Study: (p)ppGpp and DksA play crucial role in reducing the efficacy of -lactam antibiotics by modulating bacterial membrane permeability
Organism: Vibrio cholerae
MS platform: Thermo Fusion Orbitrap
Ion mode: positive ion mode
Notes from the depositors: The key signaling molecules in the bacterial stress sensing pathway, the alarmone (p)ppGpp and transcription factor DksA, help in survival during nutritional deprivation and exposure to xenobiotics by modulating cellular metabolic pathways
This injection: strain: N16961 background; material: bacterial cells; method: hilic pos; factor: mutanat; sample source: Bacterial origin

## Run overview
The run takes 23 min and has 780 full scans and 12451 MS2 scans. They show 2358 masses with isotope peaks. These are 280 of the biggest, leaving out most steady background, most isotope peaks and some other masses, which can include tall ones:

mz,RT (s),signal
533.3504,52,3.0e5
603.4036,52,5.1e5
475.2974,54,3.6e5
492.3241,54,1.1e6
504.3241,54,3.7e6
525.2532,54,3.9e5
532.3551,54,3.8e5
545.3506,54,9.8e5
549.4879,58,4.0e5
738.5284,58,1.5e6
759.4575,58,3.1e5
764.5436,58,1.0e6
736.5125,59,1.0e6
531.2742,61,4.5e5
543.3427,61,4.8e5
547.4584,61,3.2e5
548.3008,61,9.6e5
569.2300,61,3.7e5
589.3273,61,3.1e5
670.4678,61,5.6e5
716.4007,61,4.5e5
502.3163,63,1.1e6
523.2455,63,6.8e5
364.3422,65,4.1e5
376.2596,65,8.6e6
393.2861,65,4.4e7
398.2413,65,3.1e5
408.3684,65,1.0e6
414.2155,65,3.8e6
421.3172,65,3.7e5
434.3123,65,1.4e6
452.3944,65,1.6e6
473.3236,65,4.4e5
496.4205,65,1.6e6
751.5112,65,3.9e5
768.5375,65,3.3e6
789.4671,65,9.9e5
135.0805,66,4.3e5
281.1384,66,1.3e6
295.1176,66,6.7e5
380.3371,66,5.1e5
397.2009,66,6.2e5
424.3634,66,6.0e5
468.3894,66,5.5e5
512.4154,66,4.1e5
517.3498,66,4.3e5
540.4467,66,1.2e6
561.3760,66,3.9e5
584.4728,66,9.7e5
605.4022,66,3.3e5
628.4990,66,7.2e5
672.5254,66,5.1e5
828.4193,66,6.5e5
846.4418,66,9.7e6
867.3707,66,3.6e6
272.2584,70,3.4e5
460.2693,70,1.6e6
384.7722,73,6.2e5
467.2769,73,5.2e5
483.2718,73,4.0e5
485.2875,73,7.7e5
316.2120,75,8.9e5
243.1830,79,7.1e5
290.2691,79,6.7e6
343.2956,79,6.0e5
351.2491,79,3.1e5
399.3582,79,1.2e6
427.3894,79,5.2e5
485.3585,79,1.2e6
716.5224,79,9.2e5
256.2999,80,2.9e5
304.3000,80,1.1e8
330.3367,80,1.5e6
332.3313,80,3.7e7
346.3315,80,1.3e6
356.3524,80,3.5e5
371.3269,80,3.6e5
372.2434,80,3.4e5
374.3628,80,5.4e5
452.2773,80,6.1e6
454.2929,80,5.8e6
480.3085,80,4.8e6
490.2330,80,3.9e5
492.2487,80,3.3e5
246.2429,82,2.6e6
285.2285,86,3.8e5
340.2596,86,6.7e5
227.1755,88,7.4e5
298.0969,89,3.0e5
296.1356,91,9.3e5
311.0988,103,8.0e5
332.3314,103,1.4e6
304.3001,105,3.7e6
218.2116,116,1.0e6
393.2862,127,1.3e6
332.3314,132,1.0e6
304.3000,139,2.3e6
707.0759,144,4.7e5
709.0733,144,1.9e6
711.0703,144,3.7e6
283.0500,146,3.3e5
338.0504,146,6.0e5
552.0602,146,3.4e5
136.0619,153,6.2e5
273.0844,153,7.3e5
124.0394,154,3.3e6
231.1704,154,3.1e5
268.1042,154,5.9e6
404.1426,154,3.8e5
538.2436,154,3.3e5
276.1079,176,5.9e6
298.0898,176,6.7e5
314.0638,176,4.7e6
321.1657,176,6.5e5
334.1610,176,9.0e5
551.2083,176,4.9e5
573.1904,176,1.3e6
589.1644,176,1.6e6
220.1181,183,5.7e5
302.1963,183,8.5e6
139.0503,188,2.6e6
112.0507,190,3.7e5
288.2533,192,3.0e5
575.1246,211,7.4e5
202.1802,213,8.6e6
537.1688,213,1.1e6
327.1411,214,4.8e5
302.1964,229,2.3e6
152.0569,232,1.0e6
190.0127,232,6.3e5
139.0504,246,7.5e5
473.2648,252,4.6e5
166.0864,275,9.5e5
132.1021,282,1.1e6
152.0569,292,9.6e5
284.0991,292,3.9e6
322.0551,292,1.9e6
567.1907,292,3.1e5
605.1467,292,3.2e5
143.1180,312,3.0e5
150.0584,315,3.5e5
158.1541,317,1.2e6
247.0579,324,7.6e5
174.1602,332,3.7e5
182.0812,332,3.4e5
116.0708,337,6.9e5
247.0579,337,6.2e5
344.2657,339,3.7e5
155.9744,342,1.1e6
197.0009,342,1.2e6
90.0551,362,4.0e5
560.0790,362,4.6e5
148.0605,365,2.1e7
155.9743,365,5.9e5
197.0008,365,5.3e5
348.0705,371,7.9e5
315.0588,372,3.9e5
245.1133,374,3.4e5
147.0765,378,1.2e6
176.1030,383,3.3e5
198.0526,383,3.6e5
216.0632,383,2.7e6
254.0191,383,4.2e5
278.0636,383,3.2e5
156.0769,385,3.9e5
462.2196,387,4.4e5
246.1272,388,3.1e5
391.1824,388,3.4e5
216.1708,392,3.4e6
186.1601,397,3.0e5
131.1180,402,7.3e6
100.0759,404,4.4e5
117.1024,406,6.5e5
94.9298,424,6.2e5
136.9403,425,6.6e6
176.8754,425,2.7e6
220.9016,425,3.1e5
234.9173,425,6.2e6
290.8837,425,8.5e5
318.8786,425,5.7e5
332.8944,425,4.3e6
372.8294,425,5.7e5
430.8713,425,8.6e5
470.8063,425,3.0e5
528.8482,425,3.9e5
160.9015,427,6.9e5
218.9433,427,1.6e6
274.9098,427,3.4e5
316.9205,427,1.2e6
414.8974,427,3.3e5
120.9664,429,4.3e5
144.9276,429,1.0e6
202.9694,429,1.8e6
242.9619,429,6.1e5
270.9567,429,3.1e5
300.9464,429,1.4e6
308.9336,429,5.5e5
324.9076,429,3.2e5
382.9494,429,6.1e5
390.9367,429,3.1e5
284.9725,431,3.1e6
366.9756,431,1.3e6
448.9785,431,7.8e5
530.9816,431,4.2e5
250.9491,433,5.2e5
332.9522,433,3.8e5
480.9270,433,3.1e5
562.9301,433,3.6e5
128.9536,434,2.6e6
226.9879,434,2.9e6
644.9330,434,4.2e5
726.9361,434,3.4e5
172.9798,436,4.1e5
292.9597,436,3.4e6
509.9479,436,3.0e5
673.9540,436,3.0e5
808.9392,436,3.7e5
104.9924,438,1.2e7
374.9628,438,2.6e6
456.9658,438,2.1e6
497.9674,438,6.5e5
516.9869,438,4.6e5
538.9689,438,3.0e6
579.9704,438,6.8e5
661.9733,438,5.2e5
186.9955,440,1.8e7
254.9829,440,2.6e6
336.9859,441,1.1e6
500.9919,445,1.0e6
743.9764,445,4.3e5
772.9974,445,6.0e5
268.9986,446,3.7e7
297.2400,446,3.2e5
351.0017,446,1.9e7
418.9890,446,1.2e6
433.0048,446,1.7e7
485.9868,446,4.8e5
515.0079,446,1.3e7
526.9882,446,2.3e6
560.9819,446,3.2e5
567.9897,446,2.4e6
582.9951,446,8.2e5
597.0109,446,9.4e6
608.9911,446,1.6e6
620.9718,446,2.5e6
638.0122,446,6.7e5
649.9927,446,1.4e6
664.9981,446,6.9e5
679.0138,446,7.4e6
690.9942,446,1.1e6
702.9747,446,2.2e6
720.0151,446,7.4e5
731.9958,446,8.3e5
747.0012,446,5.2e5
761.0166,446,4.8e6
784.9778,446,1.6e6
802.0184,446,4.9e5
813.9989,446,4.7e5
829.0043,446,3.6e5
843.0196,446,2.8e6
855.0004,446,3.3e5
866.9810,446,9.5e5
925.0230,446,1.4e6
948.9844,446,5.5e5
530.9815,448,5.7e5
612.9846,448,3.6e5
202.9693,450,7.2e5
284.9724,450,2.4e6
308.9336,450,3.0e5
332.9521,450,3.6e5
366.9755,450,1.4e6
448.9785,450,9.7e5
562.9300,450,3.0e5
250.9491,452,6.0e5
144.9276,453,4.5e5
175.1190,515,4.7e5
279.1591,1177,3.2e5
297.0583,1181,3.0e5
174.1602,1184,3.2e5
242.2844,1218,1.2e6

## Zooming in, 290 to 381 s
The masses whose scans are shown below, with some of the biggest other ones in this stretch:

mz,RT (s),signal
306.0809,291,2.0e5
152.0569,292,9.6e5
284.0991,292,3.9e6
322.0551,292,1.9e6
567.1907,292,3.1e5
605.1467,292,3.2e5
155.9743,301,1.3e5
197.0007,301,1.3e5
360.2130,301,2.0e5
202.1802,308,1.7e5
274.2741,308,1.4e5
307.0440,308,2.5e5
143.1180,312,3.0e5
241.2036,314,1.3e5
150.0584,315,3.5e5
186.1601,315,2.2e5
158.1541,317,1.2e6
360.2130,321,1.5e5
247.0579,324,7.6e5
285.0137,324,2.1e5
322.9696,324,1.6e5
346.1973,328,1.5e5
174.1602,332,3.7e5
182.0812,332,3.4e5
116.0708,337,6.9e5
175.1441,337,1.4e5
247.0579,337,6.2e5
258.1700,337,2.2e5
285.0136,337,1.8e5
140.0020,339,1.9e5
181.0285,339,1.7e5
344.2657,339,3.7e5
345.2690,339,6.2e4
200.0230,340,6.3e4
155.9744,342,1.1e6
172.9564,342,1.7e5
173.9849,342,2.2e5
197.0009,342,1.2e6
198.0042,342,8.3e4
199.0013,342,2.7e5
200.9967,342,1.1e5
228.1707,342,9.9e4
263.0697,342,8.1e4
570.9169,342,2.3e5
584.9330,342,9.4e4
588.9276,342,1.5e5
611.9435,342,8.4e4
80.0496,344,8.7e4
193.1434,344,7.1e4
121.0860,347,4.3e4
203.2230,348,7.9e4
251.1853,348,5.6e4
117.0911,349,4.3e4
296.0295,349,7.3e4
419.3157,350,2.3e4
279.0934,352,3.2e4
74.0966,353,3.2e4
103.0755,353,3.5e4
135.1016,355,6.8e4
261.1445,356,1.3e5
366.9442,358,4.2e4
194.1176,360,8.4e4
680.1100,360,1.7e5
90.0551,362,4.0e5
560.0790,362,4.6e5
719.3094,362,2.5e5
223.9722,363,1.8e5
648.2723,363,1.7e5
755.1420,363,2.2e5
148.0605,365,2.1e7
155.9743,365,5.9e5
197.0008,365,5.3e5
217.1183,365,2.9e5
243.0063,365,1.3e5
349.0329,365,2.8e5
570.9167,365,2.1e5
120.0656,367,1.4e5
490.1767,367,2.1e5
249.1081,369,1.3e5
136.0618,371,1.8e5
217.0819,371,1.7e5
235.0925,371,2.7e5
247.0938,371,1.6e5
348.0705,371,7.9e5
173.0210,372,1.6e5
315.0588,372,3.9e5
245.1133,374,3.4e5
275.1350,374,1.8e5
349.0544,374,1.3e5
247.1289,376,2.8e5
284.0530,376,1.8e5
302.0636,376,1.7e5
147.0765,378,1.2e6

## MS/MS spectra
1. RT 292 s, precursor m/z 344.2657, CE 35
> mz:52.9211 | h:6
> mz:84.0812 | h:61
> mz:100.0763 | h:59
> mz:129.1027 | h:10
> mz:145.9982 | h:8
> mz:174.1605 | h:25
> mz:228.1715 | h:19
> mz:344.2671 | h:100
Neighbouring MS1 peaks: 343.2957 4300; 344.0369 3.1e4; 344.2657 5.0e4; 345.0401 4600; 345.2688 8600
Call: Not annotated.

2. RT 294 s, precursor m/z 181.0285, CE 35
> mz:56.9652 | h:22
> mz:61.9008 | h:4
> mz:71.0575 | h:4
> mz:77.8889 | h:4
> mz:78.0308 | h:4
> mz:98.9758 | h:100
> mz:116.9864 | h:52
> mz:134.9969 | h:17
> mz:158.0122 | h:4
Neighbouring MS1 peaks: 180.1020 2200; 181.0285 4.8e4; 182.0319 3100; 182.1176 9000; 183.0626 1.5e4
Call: Reads as inorganic or metal-containing ion.

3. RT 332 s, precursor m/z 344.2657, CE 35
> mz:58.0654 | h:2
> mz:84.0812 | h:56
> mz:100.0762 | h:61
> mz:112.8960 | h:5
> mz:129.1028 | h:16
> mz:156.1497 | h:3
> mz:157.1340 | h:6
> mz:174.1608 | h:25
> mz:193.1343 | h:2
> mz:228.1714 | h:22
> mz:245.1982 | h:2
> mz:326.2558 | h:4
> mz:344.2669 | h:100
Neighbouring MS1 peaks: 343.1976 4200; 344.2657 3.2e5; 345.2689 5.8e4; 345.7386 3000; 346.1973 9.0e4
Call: Unassigned.

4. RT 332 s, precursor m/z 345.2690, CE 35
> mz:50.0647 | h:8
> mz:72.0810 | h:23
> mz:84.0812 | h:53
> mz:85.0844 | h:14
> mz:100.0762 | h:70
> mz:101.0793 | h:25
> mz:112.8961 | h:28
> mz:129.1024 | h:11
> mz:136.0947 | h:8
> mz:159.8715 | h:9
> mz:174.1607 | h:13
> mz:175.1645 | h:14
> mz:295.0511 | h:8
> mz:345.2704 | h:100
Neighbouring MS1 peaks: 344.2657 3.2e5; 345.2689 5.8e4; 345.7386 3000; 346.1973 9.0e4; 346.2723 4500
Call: Unassigned.

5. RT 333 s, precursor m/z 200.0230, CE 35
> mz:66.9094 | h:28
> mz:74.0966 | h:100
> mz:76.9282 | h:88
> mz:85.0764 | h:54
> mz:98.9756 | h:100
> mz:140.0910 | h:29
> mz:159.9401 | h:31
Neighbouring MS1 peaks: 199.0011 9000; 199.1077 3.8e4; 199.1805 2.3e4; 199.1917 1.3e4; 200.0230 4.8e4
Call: Reads as inorganic or metal-containing ion.

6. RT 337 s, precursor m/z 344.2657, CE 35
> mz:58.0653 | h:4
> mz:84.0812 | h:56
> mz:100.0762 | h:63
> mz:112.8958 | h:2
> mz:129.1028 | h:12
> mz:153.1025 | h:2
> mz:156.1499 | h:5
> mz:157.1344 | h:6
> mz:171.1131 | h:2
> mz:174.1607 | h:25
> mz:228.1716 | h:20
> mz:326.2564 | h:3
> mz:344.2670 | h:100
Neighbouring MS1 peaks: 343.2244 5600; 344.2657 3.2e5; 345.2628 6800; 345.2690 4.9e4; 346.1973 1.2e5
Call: Best formula C16H33N5O3 as [M+H]+; not identified further.
Assigned peaks:
- 58.0653 C3H8N+
- 84.0812 C5H10N+
- 100.0762 C5H10NO+
- 129.1028 C6H13N2O+
- 156.1499 C8H18N3+
- 157.1344 C8H17N2O+
- 174.1607 C8H20N3O+
- 228.1716 C11H22N3O2+
- 326.2564 C16H32N5O2+ (loss of H2O)
- 344.2670 precursor

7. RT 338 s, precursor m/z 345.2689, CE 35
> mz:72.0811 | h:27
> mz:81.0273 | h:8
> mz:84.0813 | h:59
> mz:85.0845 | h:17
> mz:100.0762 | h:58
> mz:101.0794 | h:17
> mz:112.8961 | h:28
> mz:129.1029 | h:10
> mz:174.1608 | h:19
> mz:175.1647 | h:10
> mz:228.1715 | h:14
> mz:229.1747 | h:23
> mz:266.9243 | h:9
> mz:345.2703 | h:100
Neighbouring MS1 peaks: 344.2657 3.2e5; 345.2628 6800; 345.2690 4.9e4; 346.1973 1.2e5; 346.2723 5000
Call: Unassigned.

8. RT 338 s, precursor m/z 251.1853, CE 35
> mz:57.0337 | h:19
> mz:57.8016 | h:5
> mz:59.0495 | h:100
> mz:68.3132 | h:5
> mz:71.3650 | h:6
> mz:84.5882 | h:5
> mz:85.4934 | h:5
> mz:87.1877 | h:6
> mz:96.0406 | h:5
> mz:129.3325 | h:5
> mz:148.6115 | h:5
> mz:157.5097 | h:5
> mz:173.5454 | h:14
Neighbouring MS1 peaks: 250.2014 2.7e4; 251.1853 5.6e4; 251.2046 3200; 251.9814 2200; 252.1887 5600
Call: Tentative composition C12H27O5+.
Assigned peaks:
- 57.0337 C3H5O+
- 59.0495 C3H7O+
Structure candidates for C12H26O5 [M+H]+, most likely first:
- Tetrapropylene glycol, CC(O)COC(C)COC(C)COC(C)CO, p=41%
- CC(O)COC(C)COCC(C)OCC(C)O, p=20%
- CCC(O)OC(C)COCC(C)OC(O)CC, p=6%
- none of these, p=33%

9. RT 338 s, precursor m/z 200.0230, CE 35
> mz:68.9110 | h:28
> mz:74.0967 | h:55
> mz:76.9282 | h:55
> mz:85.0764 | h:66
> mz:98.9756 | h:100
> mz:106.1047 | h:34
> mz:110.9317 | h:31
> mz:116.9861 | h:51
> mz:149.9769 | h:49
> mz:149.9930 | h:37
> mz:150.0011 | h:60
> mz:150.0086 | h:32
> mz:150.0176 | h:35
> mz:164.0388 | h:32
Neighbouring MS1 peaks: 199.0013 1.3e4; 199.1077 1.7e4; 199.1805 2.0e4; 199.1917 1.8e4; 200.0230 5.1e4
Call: Reads as inorganic or metal-containing ion. A better scan would help confirm this.

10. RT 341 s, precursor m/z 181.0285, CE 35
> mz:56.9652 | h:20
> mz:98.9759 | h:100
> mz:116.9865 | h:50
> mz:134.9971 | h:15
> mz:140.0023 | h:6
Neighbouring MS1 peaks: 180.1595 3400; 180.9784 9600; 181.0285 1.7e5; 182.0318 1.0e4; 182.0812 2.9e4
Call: Reads as inorganic or metal-containing ion.

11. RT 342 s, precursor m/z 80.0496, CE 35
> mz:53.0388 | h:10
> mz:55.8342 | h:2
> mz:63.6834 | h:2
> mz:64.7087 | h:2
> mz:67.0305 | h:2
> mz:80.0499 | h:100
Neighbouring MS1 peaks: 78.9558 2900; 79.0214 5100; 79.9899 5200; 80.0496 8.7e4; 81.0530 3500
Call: Ion formula C5H6N+; adduct and structure open. A better scan would help confirm this.
Assigned peaks:
- 53.0388 C4H5+ (loss of HCN)
- 80.0499 precursor

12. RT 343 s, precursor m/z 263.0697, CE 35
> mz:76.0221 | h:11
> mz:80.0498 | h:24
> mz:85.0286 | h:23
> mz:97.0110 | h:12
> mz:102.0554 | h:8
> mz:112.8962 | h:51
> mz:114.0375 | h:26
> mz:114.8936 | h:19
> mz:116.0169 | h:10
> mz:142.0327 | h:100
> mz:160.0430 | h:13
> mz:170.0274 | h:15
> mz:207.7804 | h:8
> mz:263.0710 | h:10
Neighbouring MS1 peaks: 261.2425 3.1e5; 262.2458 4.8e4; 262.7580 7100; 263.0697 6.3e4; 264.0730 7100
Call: Tentative composition C9H15N2O5S+.
Assigned peaks:
- 76.0221 C2H6NS+
- 80.0498 C5H6N+
- 85.0286 C4H5O2+
- 97.0110 C5H5S+
- 102.0554 C4H8NO2+
- 114.0375 C5H8NS+
- 116.0169 C4H6NOS+
- 142.0327 C6H8NOS+
- 160.0430 C6H10NO2S+
- 170.0274 C7H8NO2S+ (loss of C2H7NO3)
- 263.0710 precursor
Structure candidates for C9H14N2O5S [M+H]+, most likely first:
- O=CCCC(=O)NC(CS)C(=O)NCC(=O)O (in silico), p=13%
- none of these, p=87%

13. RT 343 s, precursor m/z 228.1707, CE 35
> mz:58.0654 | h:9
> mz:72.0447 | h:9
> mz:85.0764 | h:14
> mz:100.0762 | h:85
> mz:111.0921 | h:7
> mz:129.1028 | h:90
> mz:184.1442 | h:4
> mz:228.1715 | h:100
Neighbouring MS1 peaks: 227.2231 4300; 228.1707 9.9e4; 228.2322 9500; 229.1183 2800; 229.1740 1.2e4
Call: Appears at about the same time as scan 6, whose fragments include this mass, so it may be a piece formed before the scan. From this scan alone: Formula only (level 4): ion C11H22N3O2+; adduct uncertain.
Assigned peaks:
- 58.0654 C3H8N+
- 72.0447 C3H6NO+
- 85.0764 C4H9N2+
- 100.0762 C5H10NO+
- 111.0921 C6H11N2+
- 129.1028 C6H13N2O+ (loss of C5H9NO)
- 228.1715 precursor

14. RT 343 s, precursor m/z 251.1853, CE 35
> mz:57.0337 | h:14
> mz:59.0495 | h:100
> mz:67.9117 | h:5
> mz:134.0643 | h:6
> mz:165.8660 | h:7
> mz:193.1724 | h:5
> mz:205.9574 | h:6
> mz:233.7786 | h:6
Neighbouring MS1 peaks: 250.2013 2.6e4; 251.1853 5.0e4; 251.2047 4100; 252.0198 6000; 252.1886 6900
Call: Tentatively Tetrapropylene glycol, CC(O)COC(C)COC(C)COC(C)CO (C12H26O5, [M+H]+). Likely class: Organooxygen compounds.
Assigned peaks:
- 57.0337 C3H5O+
- 59.0495 C3H7O+
Structure candidates for C12H26O5 [M+H]+, most likely first:
- Tetrapropylene glycol, CC(O)COC(C)COC(C)COC(C)CO, p=65%
- CC(O)COC(C)COCC(C)OCC(C)O, p=4%
- none of these, p=31%

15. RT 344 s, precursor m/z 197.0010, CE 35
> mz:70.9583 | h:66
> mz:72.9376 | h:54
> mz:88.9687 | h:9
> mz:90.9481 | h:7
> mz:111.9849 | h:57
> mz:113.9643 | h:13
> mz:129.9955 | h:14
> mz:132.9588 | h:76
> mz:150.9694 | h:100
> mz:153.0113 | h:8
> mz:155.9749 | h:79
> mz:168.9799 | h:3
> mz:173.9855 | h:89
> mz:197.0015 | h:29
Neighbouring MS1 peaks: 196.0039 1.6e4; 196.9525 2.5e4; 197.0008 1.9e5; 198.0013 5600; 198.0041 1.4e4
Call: Reads as inorganic or metal-containing ion.

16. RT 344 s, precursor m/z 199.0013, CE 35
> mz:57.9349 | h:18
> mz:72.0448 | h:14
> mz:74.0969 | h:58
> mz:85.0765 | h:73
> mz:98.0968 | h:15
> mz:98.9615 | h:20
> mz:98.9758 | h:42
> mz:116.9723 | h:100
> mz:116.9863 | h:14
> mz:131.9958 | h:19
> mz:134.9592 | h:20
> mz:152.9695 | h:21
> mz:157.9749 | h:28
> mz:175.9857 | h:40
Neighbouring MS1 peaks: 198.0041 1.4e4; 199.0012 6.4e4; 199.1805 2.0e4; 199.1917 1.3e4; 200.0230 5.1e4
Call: Reads as inorganic or metal-containing ion.

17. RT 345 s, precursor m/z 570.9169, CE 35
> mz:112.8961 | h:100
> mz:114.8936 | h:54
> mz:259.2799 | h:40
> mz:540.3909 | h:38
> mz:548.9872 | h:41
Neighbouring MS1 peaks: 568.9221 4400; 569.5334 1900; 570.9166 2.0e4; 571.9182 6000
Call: Reads as inorganic or metal-containing ion.

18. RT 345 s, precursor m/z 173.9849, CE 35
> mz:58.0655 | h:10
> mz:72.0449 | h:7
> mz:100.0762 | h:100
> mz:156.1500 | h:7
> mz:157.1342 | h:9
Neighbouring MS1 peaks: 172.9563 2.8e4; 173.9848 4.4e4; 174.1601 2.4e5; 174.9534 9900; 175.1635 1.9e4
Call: No annotation. The spectrum may be mixed.

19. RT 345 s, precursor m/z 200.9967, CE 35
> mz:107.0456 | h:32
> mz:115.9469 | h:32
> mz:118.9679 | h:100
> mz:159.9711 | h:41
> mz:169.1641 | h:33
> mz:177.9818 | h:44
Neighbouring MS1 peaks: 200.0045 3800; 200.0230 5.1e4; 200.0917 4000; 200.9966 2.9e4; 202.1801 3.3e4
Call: Reads as inorganic or metal-containing ion.

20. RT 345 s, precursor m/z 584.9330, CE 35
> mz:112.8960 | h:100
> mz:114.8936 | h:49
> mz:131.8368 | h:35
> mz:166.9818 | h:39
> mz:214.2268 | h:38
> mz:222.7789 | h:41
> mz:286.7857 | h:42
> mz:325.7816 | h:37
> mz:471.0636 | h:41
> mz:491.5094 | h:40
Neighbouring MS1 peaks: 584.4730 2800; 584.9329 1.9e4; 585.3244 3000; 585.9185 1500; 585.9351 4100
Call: Reads as inorganic or metal-containing ion.

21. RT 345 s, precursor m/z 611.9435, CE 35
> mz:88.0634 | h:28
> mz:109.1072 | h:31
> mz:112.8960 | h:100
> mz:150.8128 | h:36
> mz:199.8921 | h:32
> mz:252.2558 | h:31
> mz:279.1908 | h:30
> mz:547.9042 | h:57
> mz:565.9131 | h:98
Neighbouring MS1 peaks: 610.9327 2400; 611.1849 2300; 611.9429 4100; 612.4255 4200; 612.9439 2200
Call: Reads as inorganic or metal-containing ion. The spectrum may be mixed.

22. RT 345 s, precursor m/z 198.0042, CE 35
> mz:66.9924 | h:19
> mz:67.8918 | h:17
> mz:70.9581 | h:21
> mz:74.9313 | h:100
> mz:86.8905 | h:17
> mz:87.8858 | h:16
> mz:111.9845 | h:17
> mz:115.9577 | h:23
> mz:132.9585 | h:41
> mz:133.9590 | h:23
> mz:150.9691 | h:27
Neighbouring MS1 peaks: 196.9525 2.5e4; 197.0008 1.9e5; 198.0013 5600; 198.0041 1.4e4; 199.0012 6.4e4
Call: Reads as inorganic or metal-containing ion.

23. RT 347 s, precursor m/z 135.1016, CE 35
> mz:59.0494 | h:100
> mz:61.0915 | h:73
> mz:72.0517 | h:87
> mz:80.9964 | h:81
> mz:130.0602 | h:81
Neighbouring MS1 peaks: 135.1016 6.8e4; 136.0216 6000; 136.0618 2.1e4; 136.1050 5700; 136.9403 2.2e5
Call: C6H15O3+; most likely C6H14O3 as [M+H]+. No structure assigned. Much of the strong signal is not assigned to this ion.

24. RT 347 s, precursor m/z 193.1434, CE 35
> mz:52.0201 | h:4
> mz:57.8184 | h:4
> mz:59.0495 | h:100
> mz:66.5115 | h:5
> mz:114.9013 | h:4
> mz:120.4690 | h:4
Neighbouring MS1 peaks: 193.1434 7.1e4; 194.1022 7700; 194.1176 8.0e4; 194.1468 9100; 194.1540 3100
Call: Ion formula C9H21O4+; adduct and structure open.
Assigned peaks:
- 59.0495 C3H7O+

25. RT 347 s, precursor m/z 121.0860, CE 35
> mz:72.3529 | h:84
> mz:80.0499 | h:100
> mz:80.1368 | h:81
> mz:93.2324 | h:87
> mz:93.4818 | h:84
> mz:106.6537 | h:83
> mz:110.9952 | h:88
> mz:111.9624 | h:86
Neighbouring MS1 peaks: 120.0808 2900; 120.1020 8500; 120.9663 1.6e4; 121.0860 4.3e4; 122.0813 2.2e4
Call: Tentative composition C5H13O3+. Much of the strong signal is not assigned to this ion.

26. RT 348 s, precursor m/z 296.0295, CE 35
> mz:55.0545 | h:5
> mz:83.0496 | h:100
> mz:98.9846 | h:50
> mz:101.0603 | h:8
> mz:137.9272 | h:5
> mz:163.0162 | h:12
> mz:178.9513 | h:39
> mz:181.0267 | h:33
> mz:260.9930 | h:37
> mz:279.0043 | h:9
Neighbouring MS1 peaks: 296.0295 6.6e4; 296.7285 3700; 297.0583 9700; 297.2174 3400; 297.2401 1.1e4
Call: C5H16NO9P2+; most likely C5H12O9P2 as [M+NH4]+. No structure assigned.
Assigned peaks:
- 55.0545 C4H7+
- 83.0496 C5H7O+
- 98.9846 H4O4P+
- 101.0603 C5H9O2+
- 178.9513 H5O7P2+
- 260.9930 C5H11O8P2+ (loss of H2O + NH3)
- 279.0043 C5H13O9P2+ (loss of NH3)
Structure candidates for C5H12O9P2 [M+NH4]+, most likely first:
- 3-Methyl-1,2,3,4-tetrahydroxybutane-1,3-cyclic bisphosphate, CC1(CO)OP(=O)(O)OP(=O)(O)OCC1O, p=42%
- O=P(O)(O)OP(=O)(O)OCC1OCCC1O, p=23%
- none of these, p=35%

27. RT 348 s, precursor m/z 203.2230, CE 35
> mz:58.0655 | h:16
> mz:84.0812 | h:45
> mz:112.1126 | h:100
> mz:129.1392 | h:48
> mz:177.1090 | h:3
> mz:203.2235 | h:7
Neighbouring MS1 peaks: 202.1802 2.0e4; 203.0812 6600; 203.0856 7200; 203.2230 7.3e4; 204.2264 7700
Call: Best structure, with high confidence: Spermine, NCCCNCCCCNCCCN (C10H26N4, [M+H]+). Likely class: Organonitrogen compounds.
Assigned peaks:
- 58.0655 C3H8N+
- 84.0812 C5H10N+
- 129.1392 C7H17N2+ (piece *CCCCNCCCN)
- 203.2235 precursor
Structure candidates for C10H26N4 [M+H]+, most likely first:
- Spermine, NCCCNCCCCNCCCN, p=92%
- none of these, p=8%

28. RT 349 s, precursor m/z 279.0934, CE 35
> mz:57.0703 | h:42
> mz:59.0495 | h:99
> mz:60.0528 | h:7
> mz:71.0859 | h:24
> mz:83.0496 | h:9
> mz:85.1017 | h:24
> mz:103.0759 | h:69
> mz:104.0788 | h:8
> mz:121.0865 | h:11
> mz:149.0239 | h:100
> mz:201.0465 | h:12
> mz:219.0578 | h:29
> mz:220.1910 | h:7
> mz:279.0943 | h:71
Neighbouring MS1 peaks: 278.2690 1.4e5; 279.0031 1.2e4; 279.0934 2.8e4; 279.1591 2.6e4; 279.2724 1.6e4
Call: Tentative composition C18H16OP+. The spectrum may be mixed.

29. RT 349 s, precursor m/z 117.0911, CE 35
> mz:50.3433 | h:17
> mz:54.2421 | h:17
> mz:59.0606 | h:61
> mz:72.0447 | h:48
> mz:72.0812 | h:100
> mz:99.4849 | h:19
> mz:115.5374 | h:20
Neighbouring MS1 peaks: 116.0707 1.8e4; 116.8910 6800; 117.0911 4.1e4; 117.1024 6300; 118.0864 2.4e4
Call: Tentative composition C6H13O2+. Much of the strong signal is not assigned to this ion.

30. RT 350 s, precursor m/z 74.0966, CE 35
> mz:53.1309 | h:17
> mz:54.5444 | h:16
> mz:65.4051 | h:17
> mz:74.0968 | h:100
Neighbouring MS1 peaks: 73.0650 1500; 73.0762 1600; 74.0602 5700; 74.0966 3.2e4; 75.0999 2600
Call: Ion formula C4H12N+; adduct and structure open. A better scan would help confirm this.

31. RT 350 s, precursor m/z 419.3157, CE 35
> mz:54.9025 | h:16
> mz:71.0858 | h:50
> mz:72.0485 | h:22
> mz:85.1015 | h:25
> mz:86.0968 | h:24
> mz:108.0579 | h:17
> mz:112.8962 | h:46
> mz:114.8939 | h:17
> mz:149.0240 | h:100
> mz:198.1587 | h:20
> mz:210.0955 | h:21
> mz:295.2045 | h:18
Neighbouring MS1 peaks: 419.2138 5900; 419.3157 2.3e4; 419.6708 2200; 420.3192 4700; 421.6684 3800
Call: No confident match or formula.

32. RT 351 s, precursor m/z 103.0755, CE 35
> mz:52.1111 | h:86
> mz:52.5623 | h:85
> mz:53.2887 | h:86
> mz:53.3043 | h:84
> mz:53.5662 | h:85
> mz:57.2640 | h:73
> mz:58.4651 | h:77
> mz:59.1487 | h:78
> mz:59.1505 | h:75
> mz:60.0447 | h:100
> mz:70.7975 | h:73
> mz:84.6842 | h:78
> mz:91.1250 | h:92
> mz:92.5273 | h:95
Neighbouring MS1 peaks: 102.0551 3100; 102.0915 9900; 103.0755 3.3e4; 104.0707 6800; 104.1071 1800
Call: Ion formula C5H11O2+; adduct and structure open. A better scan would help confirm this. Much of the strong signal is not assigned to this ion.

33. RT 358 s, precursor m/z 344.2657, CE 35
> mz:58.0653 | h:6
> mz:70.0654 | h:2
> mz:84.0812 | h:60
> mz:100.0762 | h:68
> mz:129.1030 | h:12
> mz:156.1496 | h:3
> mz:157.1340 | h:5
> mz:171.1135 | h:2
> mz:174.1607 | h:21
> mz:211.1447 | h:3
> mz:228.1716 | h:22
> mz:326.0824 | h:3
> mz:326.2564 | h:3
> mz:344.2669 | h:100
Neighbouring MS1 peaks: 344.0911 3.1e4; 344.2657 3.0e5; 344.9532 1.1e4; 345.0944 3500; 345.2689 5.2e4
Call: Best formula C16H33N5O3 as [M+H]+; not identified further.
Assigned peaks:
- 58.0653 C3H8N+
- 84.0812 C5H10N+
- 100.0762 C5H10NO+
- 129.1030 C6H13N2O+
- 157.1340 C8H17N2O+
- 174.1607 C8H20N3O+
- 228.1716 C11H22N3O2+
- 344.2669 precursor

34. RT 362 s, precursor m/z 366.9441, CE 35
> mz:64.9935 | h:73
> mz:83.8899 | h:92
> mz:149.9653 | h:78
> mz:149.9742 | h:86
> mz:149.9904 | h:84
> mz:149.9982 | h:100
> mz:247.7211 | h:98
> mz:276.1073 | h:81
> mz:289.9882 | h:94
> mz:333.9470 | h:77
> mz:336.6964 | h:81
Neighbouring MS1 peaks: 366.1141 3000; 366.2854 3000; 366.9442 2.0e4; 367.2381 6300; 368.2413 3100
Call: Reads as inorganic or metal-containing ion.

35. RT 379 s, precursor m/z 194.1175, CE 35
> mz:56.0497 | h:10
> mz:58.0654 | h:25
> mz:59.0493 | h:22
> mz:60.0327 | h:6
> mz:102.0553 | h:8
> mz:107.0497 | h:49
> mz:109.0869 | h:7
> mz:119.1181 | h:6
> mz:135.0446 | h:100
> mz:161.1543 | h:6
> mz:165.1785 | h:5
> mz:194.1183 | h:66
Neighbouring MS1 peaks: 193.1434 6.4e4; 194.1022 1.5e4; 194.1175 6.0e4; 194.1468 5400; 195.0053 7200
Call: Ion formula C11H16NO2+; adduct and structure open.
Assigned peaks:
- 56.0497 C3H6N+
- 58.0654 C3H8N+
- 59.0493 C3H7O+
- 102.0553 C4H8NO2+ (loss of C7H8)
- 107.0497 C7H7O+ (loss of C4H9NO)
- 135.0446 C8H7O2+ (loss of C3H9N)
- 194.1183 precursor
Structure candidates for C11H16NO2 [M]+, most likely first:
- (4-carboxyphenyl)methyl-trimethylazanium, C[N+](C)(C)Cc1ccc(C(=O)O)cc1, p=33%
- none of these, p=67%

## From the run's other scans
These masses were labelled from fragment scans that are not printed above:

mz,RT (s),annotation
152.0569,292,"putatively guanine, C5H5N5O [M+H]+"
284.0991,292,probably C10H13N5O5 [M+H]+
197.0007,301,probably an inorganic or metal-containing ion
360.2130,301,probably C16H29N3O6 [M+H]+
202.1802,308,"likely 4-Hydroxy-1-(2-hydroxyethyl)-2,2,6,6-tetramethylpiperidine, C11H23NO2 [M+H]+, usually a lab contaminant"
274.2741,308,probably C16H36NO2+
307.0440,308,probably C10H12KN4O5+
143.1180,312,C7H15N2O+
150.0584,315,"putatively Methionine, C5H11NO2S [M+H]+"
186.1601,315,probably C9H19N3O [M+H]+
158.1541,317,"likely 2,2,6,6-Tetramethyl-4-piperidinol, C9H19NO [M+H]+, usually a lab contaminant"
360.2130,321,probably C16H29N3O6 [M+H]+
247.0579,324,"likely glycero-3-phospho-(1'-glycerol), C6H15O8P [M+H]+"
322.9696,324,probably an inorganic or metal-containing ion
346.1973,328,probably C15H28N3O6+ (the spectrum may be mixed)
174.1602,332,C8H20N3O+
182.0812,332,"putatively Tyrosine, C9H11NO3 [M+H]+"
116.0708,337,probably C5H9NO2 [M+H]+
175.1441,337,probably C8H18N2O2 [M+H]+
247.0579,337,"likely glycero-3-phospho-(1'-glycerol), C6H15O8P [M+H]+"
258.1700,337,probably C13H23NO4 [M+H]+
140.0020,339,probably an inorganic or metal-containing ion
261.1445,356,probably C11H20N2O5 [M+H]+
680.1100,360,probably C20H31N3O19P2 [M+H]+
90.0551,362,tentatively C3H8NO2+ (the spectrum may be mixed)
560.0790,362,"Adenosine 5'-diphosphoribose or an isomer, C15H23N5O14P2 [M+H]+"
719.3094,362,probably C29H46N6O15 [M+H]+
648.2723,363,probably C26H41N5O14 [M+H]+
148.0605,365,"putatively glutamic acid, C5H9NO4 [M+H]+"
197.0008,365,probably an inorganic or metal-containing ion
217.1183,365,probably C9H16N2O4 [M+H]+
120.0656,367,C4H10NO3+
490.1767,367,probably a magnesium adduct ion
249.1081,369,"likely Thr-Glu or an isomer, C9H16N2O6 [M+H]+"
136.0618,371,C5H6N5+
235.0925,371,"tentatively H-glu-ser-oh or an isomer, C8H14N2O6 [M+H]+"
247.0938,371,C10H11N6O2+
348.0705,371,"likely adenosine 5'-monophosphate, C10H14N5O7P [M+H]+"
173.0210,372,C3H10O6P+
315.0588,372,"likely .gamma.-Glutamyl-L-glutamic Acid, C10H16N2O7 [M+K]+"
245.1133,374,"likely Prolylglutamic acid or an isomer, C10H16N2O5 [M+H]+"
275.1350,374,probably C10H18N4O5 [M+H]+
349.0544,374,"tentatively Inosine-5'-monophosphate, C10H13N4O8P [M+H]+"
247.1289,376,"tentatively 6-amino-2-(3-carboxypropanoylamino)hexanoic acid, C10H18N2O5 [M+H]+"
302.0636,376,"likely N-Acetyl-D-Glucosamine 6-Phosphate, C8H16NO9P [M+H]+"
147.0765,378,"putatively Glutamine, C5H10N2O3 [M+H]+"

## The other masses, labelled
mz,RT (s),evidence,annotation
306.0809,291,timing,probably [M+Na]+ of the molecule that gives 284.0991 (C10H13N5O5)
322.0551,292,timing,probably [M+K]+ of the molecule that gives 284.0991 (C10H13N5O5)
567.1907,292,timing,probably [2M+H]+ of the molecule that gives 284.0991 (C10H13N5O5)
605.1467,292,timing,probably [2M+K]+ of the molecule that gives 284.0991 (C10H13N5O5)
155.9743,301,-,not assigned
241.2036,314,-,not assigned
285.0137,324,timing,probably [M+K]+ of the molecule that gives 247.0579 (likely glycero-3-phospho-(1'-glycerol))
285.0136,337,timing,probably [M+K]+ of the molecule that gives 247.0579 (likely glycero-3-phospho-(1'-glycerol))
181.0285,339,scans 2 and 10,probably an inorganic or metal-containing ion
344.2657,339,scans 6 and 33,probably C16H33N5O3 [M+H]+
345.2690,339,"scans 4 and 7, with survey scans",probably an isotope peak of 344.2657
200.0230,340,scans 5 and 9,probably an inorganic or metal-containing ion
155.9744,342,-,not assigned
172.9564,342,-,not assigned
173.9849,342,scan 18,not assigned
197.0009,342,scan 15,probably an inorganic or metal-containing ion
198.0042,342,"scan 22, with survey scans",probably an isotope peak of 197.0009
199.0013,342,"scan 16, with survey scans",probably an isotope peak of 197.0009
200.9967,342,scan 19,probably an inorganic or metal-containing ion
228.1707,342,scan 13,C11H22N3O2+
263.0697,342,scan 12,tentatively C9H15N2O5S+
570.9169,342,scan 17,probably an inorganic or metal-containing ion
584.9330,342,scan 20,probably an inorganic or metal-containing ion
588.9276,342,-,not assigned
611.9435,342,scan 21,probably an inorganic or metal-containing ion
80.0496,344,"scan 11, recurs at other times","probably C5H6N+ (perhaps background, or a peak's tail)"
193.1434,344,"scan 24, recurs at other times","C9H21O4+ (perhaps background, or a peak's tail)"
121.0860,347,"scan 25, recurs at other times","tentatively C5H13O3+ (the spectrum may be mixed) (perhaps background, or a peak's tail)"
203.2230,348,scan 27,"Spermine, C10H26N4 [M+H]+"
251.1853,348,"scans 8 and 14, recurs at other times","tentatively Tetrapropylene glycol, C12H26O5 [M+H]+, usually a lab contaminant (perhaps background, or a peak's tail)"
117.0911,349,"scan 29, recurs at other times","tentatively C6H13O2+ (the spectrum may be mixed) (perhaps background, or a peak's tail)"
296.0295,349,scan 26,probably C5H12O9P2 [M+NH4]+
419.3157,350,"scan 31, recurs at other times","not assigned (perhaps background, or a peak's tail)"
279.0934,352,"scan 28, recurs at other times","tentatively C18H16OP+ (the spectrum may be mixed) (perhaps background, or a peak's tail)"
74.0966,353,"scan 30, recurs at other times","probably C4H12N+ (perhaps background, or a peak's tail)"
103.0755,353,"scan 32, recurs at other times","probably C5H11O2+ (the spectrum may be mixed) (perhaps background, or a peak's tail)"
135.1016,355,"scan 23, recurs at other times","probably C6H14O3 [M+H]+ (the spectrum may be mixed) (perhaps background, or a peak's tail)"
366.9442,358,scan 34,probably an inorganic or metal-containing ion
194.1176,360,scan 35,C11H16NO2+
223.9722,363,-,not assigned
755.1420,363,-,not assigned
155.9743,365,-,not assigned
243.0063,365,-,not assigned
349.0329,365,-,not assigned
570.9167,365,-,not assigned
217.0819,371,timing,probably [M+H-H2O]+ of the molecule that gives 235.0925 (tentatively H-glu-ser-oh or an isomer)
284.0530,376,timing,probably [M+H-H2O]+ of the molecule that gives 302.0636 (likely N-Acetyl-D-Glucosamine 6-Phosphate)

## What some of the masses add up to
- At 292 s, 5 masses probably come from one molecule, C10H13N5O5: 284.0991 [M+H]+, 306.0809 [M+Na]+, 322.0551 [M+K]+, 567.1907 [2M+H]+ and 605.1467 [2M+K]+.
- At 324 s, 2 masses probably come from one molecule, likely glycero-3-phospho-(1'-glycerol) (C6H15O8P): 247.0579 [M+H]+ and 285.0137 [M+K]+.
- At 337 s, 2 masses probably come from one molecule, likely glycero-3-phospho-(1'-glycerol) (C6H15O8P): 247.0579 [M+H]+ and 285.0136 [M+K]+.
- At 371 s, 2 masses probably come from one molecule, tentatively H-glu-ser-oh or an isomer (C8H14N2O6): 235.0925 [M+H]+ and 217.0819 [M+H-H2O]+.
- At 376 s, 2 masses probably come from one molecule, likely N-Acetyl-D-Glucosamine 6-Phosphate (C8H16NO9P): 302.0636 [M+H]+ and 284.0530 [M+H-H2O]+.